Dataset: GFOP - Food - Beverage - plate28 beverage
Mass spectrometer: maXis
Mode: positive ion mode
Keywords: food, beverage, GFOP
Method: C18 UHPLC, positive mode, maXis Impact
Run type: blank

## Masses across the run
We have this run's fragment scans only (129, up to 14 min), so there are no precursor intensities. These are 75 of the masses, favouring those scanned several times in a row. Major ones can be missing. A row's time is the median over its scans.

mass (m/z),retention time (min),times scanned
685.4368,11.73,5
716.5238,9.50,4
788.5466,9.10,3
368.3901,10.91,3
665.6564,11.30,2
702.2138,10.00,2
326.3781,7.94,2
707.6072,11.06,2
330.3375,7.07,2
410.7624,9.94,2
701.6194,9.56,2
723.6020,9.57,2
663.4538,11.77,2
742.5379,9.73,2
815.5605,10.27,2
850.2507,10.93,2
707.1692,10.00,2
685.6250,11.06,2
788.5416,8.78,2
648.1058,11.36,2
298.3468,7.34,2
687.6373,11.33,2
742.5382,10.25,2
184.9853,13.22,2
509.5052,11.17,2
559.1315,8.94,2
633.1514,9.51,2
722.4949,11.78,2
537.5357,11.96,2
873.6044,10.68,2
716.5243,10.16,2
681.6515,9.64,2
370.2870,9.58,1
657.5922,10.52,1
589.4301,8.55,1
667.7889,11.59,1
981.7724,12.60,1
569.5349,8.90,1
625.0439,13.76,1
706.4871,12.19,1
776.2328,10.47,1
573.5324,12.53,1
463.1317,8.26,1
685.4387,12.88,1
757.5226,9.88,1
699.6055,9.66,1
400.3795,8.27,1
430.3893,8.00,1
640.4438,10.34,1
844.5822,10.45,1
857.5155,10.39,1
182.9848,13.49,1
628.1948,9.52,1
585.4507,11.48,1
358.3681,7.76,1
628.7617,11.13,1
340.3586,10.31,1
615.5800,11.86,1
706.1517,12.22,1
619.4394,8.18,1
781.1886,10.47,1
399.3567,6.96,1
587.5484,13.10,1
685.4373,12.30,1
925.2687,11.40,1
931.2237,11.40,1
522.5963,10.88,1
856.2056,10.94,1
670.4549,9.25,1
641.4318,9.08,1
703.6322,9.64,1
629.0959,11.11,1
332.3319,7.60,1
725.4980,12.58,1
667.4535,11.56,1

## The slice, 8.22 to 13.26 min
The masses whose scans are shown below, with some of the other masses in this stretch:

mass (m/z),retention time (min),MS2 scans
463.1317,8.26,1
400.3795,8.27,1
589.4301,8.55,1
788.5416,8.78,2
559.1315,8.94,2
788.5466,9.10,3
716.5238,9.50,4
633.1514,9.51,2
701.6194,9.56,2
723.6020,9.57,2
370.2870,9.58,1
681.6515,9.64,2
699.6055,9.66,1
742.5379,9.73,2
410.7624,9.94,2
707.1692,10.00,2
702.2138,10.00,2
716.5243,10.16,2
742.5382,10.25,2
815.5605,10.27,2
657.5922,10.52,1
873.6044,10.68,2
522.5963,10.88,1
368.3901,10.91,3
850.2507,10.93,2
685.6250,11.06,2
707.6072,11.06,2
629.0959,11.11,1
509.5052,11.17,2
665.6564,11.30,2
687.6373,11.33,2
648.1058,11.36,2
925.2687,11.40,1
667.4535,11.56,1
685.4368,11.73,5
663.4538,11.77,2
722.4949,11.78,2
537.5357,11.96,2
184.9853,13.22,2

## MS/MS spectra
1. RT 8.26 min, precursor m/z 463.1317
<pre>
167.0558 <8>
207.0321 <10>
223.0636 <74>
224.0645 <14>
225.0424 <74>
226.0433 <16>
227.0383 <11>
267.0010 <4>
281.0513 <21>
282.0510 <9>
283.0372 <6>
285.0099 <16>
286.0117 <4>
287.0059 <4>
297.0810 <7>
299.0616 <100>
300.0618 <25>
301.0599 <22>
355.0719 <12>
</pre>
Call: No formula scored well. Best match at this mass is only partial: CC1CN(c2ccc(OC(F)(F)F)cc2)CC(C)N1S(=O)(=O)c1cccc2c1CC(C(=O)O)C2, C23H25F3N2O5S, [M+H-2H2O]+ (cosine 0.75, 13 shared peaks).

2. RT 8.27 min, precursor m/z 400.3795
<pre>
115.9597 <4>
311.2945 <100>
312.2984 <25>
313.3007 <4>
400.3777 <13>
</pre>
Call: [M]+ of C24H50NO3; a weak lead is 2-hydroxyethyl-dimethyl-(2-octadecanoyloxyethyl)azanium, CCCCCCCCCCCCCCCCCC(=O)OCC[N+](C)(C)CCO or something close to it. (p = 0.59)

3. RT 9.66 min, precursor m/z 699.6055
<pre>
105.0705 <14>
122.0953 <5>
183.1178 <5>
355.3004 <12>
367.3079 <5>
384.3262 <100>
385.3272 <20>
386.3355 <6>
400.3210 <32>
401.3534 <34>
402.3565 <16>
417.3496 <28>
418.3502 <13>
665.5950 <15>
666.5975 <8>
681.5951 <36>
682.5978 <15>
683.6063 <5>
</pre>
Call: Neutral losses: H2O to 681.5951. No formula scored well. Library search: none.

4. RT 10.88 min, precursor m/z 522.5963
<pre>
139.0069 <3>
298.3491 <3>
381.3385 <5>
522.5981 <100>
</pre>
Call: Tentative composition C36H76N+.

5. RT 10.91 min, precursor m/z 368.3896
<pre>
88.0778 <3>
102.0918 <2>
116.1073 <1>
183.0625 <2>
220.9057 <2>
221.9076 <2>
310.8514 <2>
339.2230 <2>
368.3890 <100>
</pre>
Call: Tentative composition C24H50NO+.

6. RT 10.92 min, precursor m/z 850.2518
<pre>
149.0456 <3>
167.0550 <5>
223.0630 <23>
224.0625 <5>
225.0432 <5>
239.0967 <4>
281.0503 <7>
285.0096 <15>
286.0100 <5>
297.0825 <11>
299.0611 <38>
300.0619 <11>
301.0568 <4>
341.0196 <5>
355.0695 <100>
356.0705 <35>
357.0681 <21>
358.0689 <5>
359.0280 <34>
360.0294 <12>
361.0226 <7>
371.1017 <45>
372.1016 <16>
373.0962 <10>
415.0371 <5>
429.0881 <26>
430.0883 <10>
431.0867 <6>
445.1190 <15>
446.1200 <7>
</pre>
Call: Reads as siloxane background ion. (p = 0.95)

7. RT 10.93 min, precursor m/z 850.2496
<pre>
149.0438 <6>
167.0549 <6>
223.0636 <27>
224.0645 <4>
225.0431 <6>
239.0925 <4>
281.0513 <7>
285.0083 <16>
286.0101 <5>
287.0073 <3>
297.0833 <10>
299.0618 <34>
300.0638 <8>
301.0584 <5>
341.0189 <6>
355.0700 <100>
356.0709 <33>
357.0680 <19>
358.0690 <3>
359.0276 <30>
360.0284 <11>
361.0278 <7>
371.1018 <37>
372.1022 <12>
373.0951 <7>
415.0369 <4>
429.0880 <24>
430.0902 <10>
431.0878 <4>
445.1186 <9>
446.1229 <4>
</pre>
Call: Reads as siloxane background ion. (p = 0.95)

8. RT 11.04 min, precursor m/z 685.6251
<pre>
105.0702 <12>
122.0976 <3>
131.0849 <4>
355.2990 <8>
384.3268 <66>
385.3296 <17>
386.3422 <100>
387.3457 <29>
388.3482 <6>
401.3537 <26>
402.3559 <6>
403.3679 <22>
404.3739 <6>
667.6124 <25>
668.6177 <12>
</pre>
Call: Neutral losses: H2O to 667.6124. Tentative composition C44H81N2O3+. (p = 0.59).
Chance of each structure for C44H80N2O3 [M+H]+:
- 0.26 CCCCCCCCCCCCCCCCCC(=O)NCc1cccc(CNC(=O)CCCCCCCCCCC(O)CCCCCC)c1
- 0.74 something else

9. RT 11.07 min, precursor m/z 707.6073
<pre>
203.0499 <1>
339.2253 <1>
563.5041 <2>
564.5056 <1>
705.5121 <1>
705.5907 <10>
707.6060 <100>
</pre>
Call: Tentative composition C44H84ClN2S+. This scan alone may not settle the call.

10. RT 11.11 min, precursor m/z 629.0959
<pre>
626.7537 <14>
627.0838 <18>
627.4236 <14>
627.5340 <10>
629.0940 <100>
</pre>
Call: Tentative composition C37H26BrO5+.

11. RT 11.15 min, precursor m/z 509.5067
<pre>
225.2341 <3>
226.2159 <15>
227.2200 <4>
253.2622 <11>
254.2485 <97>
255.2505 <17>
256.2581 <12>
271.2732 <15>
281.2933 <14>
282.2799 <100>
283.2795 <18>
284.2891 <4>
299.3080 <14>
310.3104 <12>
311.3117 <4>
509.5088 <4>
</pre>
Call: [M+H]+ of C32H64N2O2; a weak lead is N-[2-(tetradecanoylamino)ethyl]hexadecanamide, CCCCCCCCCCCCCCCC(=O)NCCNC(=O)CCCCCCCCCCCCC or something close to it. (p = 0.50) Likely class: Fatty Acyls.

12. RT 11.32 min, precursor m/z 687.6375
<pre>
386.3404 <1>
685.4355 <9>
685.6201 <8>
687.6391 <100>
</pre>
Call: Ion formula C42H84N2NaO3+; adduct and structure open. This ion alone may not settle the call.

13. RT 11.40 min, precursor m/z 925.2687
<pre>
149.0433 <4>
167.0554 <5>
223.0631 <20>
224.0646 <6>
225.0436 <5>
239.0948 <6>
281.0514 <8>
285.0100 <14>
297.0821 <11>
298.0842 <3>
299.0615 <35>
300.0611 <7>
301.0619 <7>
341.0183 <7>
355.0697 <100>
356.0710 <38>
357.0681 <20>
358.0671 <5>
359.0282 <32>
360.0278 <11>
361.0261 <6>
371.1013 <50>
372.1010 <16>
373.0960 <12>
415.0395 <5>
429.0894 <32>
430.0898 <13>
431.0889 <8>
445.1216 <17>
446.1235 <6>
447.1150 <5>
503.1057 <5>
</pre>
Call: Reads as siloxane background ion. (p = 0.95)

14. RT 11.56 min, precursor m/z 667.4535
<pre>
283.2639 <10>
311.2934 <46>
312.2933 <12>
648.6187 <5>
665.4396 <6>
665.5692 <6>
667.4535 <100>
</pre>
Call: Formula candidates: C34H68O10P+ 0.08. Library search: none.

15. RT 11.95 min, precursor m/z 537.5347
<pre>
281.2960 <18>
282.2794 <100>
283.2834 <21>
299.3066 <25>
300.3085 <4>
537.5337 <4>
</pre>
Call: [M+H]+ of C34H68N2O2; a weak lead is N-[2-(hexadecanoylamino)ethyl]hexadecanamide, CCCCCCCCCCCCCCCC(=O)NCCNC(=O)CCCCCCCCCCCCCCC or something close to it. (p = 0.68) Likely class: Fatty Acyls.

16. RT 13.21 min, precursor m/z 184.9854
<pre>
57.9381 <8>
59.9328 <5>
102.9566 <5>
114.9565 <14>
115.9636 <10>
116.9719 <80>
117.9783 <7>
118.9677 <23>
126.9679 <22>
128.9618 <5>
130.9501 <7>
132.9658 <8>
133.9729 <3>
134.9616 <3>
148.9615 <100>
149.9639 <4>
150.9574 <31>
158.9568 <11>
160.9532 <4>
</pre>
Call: Reads as inorganic or metal-containing ion. (p = 0.80)

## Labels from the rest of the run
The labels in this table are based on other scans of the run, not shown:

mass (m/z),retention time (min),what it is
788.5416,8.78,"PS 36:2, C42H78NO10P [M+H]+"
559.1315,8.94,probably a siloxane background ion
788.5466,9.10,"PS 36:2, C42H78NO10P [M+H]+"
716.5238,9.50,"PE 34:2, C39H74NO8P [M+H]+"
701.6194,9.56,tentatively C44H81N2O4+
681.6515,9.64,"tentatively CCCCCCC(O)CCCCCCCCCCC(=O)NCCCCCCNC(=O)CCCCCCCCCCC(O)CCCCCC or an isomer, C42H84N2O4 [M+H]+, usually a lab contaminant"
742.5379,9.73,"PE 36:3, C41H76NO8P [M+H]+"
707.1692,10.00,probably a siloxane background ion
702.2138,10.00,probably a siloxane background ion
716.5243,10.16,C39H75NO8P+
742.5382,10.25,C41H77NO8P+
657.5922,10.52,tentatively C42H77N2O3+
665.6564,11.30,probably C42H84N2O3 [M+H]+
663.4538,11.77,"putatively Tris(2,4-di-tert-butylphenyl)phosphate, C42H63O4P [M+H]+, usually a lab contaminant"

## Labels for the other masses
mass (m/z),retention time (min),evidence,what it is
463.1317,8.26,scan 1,unassigned
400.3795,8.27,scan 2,"tentatively 2-hydroxyethyl-dimethyl-(2-octadecanoyloxyethyl)azanium or an isomer, C24H50NO3 [M]+, usually a lab contaminant"
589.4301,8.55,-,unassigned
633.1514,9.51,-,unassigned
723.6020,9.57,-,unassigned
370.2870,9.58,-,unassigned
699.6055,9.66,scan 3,unassigned
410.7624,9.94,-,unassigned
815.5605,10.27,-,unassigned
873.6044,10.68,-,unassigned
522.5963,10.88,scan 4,tentatively C36H76N+
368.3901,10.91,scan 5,tentatively C24H50NO+
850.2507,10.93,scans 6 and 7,probably a siloxane background ion
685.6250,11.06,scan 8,tentatively C44H81N2O3+
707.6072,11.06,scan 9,tentatively C44H84ClN2S+
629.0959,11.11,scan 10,tentatively C37H26BrO5+
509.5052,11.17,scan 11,"tentatively N-[2-(tetradecanoylamino)ethyl]hexadecanamide or an isomer, C32H64N2O2 [M+H]+, usually a lab contaminant"
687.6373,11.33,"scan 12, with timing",probably [M+Na]+ of the molecule that gives 665.6564 (C42H84N2O3)
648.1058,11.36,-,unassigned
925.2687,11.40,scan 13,probably a siloxane background ion
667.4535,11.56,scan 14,unassigned
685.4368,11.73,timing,"probably [M+Na]+ of the molecule that gives 663.4538 (putatively Tris(2,4-di-tert-butylphenyl)phosphate), usually a lab contaminant"
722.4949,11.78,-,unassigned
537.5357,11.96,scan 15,"tentatively N-[2-(hexadecanoylamino)ethyl]hexadecanamide or an isomer, C34H68N2O2 [M+H]+, usually a lab contaminant"
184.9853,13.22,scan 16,probably an inorganic or metal-containing ion

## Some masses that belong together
- At 11.30 min, 2 masses probably come from one molecule, C42H84N2O3: 665.6564 [M+H]+ and 687.6373 [M+Na]+.
- At 11.77 min, 2 masses probably come from one molecule, putatively Tris(2,4-di-tert-butylphenyl)phosphate (C42H63O4P), usually a lab contaminant: 663.4538 [M+H]+ and 685.4368 [M+Na]+.